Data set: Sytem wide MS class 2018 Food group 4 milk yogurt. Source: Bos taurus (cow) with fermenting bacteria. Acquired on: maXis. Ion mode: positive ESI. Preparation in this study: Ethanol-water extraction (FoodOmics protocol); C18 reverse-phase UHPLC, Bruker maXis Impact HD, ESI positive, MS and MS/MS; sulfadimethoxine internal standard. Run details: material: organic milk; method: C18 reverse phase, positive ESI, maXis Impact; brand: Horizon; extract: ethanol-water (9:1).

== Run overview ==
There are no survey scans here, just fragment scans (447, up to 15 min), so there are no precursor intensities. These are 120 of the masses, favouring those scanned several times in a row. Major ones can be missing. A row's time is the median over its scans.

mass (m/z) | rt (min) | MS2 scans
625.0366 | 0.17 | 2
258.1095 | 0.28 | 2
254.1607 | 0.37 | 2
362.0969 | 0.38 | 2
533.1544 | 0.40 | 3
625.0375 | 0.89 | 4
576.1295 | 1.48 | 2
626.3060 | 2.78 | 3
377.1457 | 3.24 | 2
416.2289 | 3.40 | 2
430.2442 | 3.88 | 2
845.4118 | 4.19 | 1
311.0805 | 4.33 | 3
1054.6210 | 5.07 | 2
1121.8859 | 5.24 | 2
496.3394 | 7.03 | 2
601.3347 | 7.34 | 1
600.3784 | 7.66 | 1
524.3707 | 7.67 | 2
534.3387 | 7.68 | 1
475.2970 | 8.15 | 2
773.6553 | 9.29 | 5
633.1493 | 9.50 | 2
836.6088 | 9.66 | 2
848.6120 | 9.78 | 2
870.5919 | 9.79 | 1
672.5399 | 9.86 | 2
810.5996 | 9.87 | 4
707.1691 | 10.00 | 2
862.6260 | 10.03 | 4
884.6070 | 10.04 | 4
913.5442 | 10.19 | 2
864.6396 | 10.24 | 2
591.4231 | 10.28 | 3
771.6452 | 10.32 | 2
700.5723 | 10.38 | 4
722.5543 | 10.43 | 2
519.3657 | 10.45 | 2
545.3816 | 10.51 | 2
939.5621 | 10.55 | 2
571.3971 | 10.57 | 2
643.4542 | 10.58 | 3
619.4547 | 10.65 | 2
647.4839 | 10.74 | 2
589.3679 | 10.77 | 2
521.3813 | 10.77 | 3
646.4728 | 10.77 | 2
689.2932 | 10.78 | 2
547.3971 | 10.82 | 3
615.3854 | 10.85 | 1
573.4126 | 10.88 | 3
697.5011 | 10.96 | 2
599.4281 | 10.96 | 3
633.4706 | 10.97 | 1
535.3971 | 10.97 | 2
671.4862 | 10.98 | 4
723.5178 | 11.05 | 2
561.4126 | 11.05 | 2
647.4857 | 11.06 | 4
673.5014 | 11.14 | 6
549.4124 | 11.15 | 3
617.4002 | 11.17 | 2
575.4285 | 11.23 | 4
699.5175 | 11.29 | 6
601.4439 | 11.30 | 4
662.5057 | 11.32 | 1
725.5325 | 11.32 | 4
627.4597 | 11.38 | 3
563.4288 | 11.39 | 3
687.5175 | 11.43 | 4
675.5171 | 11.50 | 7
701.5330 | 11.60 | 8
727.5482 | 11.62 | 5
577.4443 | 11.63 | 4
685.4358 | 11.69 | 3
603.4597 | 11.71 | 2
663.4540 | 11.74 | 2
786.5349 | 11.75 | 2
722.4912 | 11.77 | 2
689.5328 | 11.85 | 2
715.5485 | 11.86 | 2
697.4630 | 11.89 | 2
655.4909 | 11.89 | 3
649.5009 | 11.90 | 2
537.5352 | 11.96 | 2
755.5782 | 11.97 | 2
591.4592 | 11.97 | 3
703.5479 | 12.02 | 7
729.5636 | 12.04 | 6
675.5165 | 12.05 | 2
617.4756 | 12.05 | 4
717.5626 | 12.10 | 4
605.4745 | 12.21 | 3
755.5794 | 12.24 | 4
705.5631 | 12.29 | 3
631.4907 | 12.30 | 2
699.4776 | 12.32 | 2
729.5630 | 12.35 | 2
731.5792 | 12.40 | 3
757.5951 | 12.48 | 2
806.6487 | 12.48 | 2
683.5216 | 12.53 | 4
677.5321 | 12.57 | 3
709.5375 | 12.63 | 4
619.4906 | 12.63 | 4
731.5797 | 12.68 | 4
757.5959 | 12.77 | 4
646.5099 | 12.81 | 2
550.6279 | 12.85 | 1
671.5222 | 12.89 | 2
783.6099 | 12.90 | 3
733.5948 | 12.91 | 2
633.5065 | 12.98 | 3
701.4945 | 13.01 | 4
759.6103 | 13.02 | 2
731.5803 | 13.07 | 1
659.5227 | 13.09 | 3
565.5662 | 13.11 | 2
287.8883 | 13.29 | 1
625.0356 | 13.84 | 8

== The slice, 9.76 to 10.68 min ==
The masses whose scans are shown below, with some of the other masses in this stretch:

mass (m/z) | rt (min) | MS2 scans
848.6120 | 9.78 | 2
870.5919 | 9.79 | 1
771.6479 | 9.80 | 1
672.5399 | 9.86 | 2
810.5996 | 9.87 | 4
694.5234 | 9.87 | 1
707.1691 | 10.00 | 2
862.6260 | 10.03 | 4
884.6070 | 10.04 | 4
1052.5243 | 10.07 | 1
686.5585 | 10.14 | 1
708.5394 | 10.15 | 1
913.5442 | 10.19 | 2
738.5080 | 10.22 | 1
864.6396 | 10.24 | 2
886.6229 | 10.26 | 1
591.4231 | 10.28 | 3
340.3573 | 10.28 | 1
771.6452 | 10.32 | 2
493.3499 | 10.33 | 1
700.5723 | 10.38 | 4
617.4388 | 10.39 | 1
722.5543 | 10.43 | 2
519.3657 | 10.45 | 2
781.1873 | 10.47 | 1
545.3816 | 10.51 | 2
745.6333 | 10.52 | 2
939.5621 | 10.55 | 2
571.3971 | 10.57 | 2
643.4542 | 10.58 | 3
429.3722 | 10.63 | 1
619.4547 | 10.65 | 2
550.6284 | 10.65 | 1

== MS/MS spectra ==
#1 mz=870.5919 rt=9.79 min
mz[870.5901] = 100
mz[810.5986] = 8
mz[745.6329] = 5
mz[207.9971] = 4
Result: The ion is C45H85NNaO13+. Another ion of the same compound would help confirm this.

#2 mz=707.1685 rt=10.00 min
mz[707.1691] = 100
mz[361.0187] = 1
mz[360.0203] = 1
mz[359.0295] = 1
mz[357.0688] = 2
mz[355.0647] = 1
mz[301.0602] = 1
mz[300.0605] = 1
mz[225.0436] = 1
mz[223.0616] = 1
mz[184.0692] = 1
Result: Reads as siloxane background ion. A better scan would help confirm this. Estimated probability 0.93.

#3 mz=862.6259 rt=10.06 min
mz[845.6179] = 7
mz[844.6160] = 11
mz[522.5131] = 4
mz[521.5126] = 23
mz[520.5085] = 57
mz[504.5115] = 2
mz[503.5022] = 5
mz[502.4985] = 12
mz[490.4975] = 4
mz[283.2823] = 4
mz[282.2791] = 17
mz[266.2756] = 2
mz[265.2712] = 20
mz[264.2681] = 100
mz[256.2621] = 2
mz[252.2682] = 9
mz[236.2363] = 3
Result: Lipid Hex2Cer 18:1;O2/16:0 (C46H87NO13, [M+H]+), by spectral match. (dihexosylceramide).
Peak formulas, by exact mass: 844.6160 = C46H86NO12+ (H2O lost); 520.5085 = C34H66NO2+; 504.5115 = C34H66NO+; 502.4985 = C34H64NO+; 490.4975 = C33H64NO+; 282.2791 = C18H36NO+; 264.2681 = C18H34N+; 256.2621 = C16H34NO+; 252.2682 = C17H34N+

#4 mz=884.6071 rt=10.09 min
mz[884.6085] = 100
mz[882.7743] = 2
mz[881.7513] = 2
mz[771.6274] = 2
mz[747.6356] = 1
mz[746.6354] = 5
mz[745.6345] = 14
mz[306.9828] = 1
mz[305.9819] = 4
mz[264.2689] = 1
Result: Elutes with scan 3, and together they fit one molecule, C46H87NO13, as [M+H]+ there and [M+Na]+ here. That would make the ion C46H87NNaO13+.

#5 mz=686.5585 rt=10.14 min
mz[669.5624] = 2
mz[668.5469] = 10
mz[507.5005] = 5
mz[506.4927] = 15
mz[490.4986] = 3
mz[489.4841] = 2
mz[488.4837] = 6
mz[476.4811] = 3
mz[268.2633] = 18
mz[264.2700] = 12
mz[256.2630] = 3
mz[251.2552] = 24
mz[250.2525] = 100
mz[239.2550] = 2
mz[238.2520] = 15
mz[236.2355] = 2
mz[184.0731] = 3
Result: Tentatively the lipid HexCer 33:1;O2 (C39H75NO8, [M+H]+). Estimated probability 0.56.
Peak formulas, by exact mass: 668.5469 = C39H74NO7+ (H2O lost); 506.4927 = C33H64NO2+; 488.4837 = C33H62NO+; 268.2633 = C17H34NO+; 250.2525 = C17H32N+; 238.2520 = C16H32N+

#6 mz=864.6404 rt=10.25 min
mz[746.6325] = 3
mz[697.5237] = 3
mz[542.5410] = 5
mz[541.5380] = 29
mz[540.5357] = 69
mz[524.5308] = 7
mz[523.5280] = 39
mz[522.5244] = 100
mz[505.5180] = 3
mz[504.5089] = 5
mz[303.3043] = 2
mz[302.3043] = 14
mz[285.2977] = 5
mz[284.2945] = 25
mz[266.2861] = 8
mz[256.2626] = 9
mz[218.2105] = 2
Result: Tentatively the lipid Hex2Cer 34:0;O2 (C46H89NO13, [M+H]+). Estimated probability 0.63.
Peak formulas, by exact mass: 540.5357 = C34H70NO3+; 522.5244 = C34H68NO2+; 302.3043 = C18H40NO2+; 284.2945 = C18H38NO+; 256.2626 = C16H34NO+

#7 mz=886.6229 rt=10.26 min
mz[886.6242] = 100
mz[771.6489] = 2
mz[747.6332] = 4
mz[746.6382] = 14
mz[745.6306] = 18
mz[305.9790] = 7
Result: Comes out with scan 6, and together they fit one molecule, C46H89NO13, as [M+H]+ there and [M+Na]+ here. Tentatively the lipid Hex2Cer 34:0;O2 (C46H89NO13, [M+Na]+). Another ion of the same compound would help confirm this. Estimated probability 0.59.
Peak formulas, by exact mass: 886.6242 = C46H89NNaO13+ precursor; 745.6306 = C45H86NaO6+

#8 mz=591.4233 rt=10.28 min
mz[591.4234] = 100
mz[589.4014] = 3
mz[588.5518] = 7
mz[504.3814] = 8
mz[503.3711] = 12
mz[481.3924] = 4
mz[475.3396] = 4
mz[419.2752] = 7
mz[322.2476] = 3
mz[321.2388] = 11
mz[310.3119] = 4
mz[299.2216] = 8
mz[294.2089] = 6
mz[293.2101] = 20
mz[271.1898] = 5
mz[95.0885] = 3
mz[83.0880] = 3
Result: Ion C33H60NaO7+, likely [M+Na]+ of C33H60O7; structure open. Estimated probability 0.73.
Peak formulas, by exact mass: 591.4234 = C33H60NaO7+ precursor; 504.3814 = C31H52O5+•; 475.3396 = C27H48NaO5+; 419.2752 = C23H40NaO5+; 321.2388 = C18H34NaO3+; 299.2216 = C17H31O4+; 293.2101 = C18H29O3+; 271.1898 = C15H27O4+

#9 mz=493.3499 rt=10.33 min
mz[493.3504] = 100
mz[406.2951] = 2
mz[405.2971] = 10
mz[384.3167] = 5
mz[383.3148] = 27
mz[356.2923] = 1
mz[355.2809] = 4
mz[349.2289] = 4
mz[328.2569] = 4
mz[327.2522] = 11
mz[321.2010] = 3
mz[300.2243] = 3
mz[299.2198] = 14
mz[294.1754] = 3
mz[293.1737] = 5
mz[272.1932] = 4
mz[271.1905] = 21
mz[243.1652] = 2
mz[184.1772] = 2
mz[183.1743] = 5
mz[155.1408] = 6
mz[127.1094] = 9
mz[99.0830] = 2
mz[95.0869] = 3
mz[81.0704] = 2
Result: Best ion formula, uncertain: C27H50NaO6+. This spectrum alone may not be enough to confirm it. Estimated probability 0.61.
Peak formulas, by exact mass: 493.3504 = C27H50NaO6+ precursor; 383.3148 = C23H43O4+; 355.2809 = C19H40NaO4+; 327.2522 = C19H35O4+; 271.1905 = C15H27O4+; 183.1743 = C12H23O+; 81.0704 = C6H9+

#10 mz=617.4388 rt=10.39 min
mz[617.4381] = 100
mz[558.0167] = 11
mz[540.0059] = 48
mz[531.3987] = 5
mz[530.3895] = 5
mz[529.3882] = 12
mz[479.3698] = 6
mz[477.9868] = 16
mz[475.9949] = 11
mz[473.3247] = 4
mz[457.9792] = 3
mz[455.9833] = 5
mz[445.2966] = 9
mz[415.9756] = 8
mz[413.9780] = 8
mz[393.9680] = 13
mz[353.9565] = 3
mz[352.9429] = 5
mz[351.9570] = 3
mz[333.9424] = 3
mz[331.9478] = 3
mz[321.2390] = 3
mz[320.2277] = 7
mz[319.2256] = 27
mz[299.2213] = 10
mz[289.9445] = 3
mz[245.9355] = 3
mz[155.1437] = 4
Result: Best ion formula, uncertain: C35H62NaO7+.

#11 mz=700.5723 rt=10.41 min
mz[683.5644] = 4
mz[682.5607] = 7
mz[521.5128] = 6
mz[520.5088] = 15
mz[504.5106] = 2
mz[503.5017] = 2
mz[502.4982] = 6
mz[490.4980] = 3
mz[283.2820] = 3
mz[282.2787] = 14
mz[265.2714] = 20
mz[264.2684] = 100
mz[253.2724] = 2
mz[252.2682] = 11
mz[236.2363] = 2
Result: [M+H]+ of HexCer 18:1;O2/16:0, C40H77NO8 (rule-based lipid annotation).
Peak formulas, by exact mass: 682.5607 = C40H76NO7+ (H2O lost); 520.5088 = C34H66NO2+; 502.4982 = C34H64NO+; 282.2787 = C18H36NO+; 264.2684 = C18H34N+; 252.2682 = C17H34N+

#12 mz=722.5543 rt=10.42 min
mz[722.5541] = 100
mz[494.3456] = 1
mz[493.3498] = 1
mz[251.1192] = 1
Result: Elutes with scan 11, and the two masses fit one molecule, C40H77NO8, as [M+H]+ there and [M+Na]+ here. Tentatively the lipid HexCer 34:1;O2 (C40H77NO8, [M+Na]+). Another ion of the same compound would help confirm this. Estimated probability 0.58.
Peak formulas, by exact mass: 722.5541 = C40H77NNaO8+ precursor; 494.3456 = C26H49NNaO6+; 493.3498 = C27H50NaO6+

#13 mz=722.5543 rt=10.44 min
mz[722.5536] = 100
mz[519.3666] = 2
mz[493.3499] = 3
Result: Comes out with scan 11, and together they fit one molecule, C40H77NO8, as [M+H]+ there and [M+Na]+ here. Tentatively the lipid HexCer 34:1;O2 (C40H77NO8, [M+Na]+). Another ion of the same compound would help confirm this. Estimated probability 0.57.
Peak formulas, by exact mass: 722.5536 = C40H77NNaO8+ precursor; 519.3666 = C29H52NaO6+; 493.3499 = C27H50NaO6+

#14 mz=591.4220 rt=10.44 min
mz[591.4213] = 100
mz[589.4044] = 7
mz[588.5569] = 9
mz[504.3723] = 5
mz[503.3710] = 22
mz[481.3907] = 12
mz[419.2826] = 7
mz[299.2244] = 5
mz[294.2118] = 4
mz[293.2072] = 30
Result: Best ion formula, uncertain: C33H60NaO7+. A better scan would help confirm this. Estimated probability 0.71.
Peak formulas, by exact mass: 591.4213 = C33H60NaO7+ precursor; 293.2072 = C16H30NaO3+

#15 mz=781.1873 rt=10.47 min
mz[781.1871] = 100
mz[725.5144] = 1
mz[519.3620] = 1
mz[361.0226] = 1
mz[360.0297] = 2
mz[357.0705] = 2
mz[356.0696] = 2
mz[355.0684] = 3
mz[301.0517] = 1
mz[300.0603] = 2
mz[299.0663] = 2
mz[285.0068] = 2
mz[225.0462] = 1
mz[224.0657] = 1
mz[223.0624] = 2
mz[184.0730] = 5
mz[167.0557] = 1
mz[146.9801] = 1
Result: Reads as siloxane background ion. A better scan would help confirm this. Estimated probability 0.93.

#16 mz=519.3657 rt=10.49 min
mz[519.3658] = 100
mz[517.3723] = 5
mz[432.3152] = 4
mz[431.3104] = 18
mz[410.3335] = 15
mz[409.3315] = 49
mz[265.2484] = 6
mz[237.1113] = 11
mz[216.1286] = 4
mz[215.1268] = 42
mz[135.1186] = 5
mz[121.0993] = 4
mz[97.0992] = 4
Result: Best ion formula, uncertain: C29H52NaO6+.
Peak formulas, by exact mass: 519.3658 = C29H52NaO6+ precursor; 431.3104 = C25H44NaO4+ (C4H8O2 lost); 409.3315 = C25H45O4+; 265.2484 = C16H34NaO+; 237.1113 = C13H17O4+; 215.1268 = C11H19O4+

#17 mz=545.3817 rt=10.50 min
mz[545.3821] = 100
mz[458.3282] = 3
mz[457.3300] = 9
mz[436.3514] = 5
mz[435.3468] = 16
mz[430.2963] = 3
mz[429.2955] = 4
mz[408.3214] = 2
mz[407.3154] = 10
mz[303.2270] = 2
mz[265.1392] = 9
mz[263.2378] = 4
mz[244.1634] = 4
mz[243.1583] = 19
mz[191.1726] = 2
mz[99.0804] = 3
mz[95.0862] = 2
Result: Best ion formula, uncertain: C31H54NaO6+.
Peak formulas, by exact mass: 545.3821 = C31H54NaO6+ precursor; 435.3468 = C27H47O4+; 429.2955 = C25H42NaO4+; 407.3154 = C25H43O4+; 265.1392 = C13H22NaO4+; 243.1583 = C13H23O4+; 99.0804 = C6H11O+; 95.0862 = C7H11+

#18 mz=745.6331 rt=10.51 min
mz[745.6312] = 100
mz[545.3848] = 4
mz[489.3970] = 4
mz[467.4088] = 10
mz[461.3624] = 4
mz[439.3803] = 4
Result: Best ion formula, uncertain: C45H86NaO6+.

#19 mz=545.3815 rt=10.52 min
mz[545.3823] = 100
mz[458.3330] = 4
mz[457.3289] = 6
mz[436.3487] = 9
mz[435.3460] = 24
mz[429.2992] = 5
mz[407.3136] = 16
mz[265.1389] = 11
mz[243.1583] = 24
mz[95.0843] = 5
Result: Best ion formula, uncertain: C31H54NaO6+.
Peak formulas, by exact mass: 545.3823 = C31H54NaO6+ precursor; 435.3460 = C27H47O4+; 243.1583 = C13H23O4+; 95.0843 = C7H11+

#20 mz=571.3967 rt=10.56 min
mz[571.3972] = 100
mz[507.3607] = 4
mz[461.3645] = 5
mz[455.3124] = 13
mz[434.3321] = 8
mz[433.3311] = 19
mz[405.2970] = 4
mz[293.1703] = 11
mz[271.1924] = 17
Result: Best ion formula, uncertain: C33H56NaO6+.
Peak formulas, by exact mass: 571.3972 = C33H56NaO6+ precursor; 455.3124 = C27H44NaO4+; 433.3311 = C27H45O4+; 293.1703 = C15H26NaO4+

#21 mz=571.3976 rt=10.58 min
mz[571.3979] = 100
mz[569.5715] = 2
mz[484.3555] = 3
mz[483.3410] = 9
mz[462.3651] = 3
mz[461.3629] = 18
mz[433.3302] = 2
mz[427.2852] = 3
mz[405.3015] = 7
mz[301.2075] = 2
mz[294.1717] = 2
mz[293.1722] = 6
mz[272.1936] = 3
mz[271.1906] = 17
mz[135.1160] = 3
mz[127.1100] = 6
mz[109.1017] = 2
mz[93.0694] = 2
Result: Best ion formula, uncertain: C33H56NaO6+.
Peak formulas, by exact mass: 571.3979 = C33H56NaO6+ precursor; 484.3555 = C31H48O4+•; 483.3410 = C29H48NaO4+ (C4H8O2 lost); 461.3629 = C29H49O4+; 433.3302 = C27H45O4+; 293.1722 = C15H26NaO4+; 271.1906 = C15H27O4+; 135.1160 = C10H15+; 109.1017 = C8H13+; 93.0694 = C7H9+

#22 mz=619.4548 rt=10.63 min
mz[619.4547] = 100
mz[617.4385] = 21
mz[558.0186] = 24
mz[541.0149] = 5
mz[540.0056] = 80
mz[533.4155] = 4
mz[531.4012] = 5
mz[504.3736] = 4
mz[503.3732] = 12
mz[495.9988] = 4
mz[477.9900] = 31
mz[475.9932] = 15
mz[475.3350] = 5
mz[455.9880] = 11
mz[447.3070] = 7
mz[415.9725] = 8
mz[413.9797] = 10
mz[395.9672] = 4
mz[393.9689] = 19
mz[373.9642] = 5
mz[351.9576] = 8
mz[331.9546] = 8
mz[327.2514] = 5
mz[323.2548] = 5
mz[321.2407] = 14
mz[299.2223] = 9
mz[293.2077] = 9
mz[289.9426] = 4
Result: Best ion formula, uncertain: C35H64NaO7+. Much of the strong signal is not assigned to this ion.

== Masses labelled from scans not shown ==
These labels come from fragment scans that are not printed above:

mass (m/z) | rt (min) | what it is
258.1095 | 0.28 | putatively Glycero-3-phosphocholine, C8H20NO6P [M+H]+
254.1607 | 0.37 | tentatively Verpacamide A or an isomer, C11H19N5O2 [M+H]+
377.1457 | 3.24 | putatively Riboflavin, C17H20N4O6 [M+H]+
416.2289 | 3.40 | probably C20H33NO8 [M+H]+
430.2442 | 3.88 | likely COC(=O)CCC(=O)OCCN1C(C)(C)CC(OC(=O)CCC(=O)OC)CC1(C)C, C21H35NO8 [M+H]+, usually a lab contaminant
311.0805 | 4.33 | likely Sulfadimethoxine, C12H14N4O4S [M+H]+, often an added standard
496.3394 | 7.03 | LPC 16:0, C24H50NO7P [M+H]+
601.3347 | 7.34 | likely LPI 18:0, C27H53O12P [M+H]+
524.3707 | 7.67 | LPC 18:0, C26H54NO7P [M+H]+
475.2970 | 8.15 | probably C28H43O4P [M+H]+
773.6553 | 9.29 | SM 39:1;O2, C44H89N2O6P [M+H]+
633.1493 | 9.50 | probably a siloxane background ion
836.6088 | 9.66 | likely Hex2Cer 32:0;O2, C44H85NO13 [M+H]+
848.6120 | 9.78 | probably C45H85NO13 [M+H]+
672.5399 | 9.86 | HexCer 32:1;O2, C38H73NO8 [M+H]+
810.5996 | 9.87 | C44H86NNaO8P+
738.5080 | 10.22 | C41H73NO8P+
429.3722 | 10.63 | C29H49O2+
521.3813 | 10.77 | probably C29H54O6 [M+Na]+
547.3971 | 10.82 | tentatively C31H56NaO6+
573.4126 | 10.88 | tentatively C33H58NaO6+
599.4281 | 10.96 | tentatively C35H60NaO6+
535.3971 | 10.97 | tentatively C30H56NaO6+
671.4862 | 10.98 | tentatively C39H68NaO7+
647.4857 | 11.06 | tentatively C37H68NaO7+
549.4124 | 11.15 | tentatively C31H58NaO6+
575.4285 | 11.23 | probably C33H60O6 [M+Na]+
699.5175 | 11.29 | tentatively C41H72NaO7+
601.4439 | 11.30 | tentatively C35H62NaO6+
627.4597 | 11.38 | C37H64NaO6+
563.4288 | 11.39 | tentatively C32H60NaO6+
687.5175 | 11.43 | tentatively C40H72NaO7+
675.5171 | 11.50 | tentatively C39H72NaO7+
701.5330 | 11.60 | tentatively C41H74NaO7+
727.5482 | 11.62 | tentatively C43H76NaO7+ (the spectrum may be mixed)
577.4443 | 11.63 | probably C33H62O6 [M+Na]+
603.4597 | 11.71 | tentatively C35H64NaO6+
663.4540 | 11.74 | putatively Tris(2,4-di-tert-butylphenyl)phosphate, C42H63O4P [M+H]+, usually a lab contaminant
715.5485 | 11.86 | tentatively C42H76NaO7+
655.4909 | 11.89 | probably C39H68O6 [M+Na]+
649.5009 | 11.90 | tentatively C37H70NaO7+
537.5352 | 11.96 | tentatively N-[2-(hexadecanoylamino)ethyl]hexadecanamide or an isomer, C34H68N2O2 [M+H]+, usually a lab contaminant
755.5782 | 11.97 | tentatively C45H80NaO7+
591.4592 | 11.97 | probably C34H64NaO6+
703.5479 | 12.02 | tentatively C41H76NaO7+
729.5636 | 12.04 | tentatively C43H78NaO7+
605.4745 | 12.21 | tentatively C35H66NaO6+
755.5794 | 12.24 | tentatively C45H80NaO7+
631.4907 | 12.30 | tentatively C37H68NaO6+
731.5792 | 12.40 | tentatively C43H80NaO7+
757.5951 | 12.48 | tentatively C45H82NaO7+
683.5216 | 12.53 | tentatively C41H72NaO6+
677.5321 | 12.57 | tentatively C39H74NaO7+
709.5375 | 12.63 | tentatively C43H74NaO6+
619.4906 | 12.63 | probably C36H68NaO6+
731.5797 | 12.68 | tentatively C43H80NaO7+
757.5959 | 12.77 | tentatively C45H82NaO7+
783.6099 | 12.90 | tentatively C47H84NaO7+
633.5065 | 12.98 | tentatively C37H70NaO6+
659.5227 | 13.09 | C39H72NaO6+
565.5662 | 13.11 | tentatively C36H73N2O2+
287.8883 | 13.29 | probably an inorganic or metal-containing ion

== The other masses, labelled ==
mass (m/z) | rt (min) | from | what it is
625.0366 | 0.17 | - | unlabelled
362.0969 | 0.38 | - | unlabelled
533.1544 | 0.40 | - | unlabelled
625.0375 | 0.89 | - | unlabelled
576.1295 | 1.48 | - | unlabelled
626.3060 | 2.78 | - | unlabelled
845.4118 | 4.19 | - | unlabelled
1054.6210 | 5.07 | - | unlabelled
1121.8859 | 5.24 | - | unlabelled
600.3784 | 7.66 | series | likely an ethoxylated polymer, one of a series 44.026 Da apart in neutral mass
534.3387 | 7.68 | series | likely an ethoxylated polymer, one of a series 44.026 Da apart in neutral mass
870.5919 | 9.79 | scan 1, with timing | probably [M+Na]+ of the molecule that gives 848.6120 (C45H85NO13)
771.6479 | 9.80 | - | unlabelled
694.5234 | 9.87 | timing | probably [M+Na]+ of the molecule that gives 672.5399 (HexCer 32:1;O2)
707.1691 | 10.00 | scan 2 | probably a siloxane background ion
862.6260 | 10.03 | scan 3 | putatively Hex2Cer 18:1;O2/16:0, C46H87NO13 [M+H]+
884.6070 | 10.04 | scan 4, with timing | probably [M+Na]+ of the molecule that gives 862.6260 (putatively Hex2Cer 18:1;O2/16:0)
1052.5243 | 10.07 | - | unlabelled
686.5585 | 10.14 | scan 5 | tentatively HexCer 33:1;O2, C39H75NO8 [M+H]+
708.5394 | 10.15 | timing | probably [M+Na]+ of the molecule that gives 686.5585 (tentatively HexCer 33:1;O2)
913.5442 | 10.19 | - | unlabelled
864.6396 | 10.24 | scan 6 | tentatively Hex2Cer 34:0;O2, C46H89NO13 [M+H]+
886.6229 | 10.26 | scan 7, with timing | probably [M+Na]+ of the molecule that gives 864.6396 (tentatively Hex2Cer 34:0;O2)
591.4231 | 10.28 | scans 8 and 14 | probably C33H60O7 [M+Na]+
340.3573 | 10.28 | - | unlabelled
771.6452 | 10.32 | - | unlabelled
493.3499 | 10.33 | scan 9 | tentatively C27H50NaO6+
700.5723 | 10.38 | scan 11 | HexCer 18:1;O2/16:0, C40H77NO8 [M+H]+
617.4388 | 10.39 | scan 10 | tentatively C35H62NaO7+
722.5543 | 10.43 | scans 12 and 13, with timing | probably [M+Na]+ of the molecule that gives 700.5723 (HexCer 18:1;O2/16:0)
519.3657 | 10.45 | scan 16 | tentatively C29H52NaO6+
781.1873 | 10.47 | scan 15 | probably a siloxane background ion
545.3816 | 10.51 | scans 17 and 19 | tentatively C31H54NaO6+
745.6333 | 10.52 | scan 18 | tentatively C45H86NaO6+
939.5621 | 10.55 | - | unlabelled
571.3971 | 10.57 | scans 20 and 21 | tentatively C33H56NaO6+
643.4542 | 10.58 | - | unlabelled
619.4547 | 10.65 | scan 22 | tentatively C35H64NaO7+ (the spectrum may be mixed)
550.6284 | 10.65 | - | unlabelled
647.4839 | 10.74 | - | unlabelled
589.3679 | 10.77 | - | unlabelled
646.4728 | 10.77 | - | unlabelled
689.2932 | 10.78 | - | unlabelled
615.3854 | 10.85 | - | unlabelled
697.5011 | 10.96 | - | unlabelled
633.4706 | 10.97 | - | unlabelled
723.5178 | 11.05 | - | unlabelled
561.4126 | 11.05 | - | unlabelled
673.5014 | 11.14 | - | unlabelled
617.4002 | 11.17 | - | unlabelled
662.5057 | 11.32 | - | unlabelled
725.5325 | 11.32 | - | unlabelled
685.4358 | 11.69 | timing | probably [M+Na]+ of the molecule that gives 663.4540 (putatively Tris(2,4-di-tert-butylphenyl)phosphate), usually a lab contaminant
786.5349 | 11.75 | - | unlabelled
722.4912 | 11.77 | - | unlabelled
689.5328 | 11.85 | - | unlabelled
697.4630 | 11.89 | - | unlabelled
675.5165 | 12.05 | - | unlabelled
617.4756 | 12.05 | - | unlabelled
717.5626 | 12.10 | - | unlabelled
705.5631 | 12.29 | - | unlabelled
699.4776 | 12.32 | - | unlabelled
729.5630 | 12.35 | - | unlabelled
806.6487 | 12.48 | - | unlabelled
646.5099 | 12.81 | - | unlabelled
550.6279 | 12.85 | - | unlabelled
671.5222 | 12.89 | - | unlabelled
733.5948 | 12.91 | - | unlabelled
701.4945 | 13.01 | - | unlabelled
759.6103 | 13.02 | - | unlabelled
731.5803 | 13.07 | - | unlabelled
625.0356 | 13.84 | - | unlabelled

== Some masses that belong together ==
- At 9.78 min, 2 masses probably come from one molecule, C45H85NO13: 848.6120 [M+H]+ and 870.5919 [M+Na]+.
- At 9.86 min, 2 masses probably come from one molecule, HexCer 32:1;O2 (C38H73NO8): 672.5399 [M+H]+ and 694.5234 [M+Na]+.
- At 10.03 min, 2 masses probably come from one molecule, putatively Hex2Cer 18:1;O2/16:0 (C46H87NO13): 862.6260 [M+H]+ and 884.6070 [M+Na]+.
- At 10.14 min, 2 masses probably come from one molecule, tentatively HexCer 33:1;O2 (C39H75NO8): 686.5585 [M+H]+ and 708.5394 [M+Na]+.
- At 10.24 min, 2 masses probably come from one molecule, tentatively Hex2Cer 34:0;O2 (C46H89NO13): 864.6396 [M+H]+ and 886.6229 [M+Na]+.
- At 10.38 min, 2 masses probably come from one molecule, HexCer 18:1;O2/16:0 (C40H77NO8): 700.5723 [M+H]+ and 722.5543 [M+Na]+.
- At 11.74 min, 2 masses probably come from one molecule, putatively Tris(2,4-di-tert-butylphenyl)phosphate (C42H63O4P), usually a lab contaminant: 663.4540 [M+H]+ and 685.4358 [M+Na]+.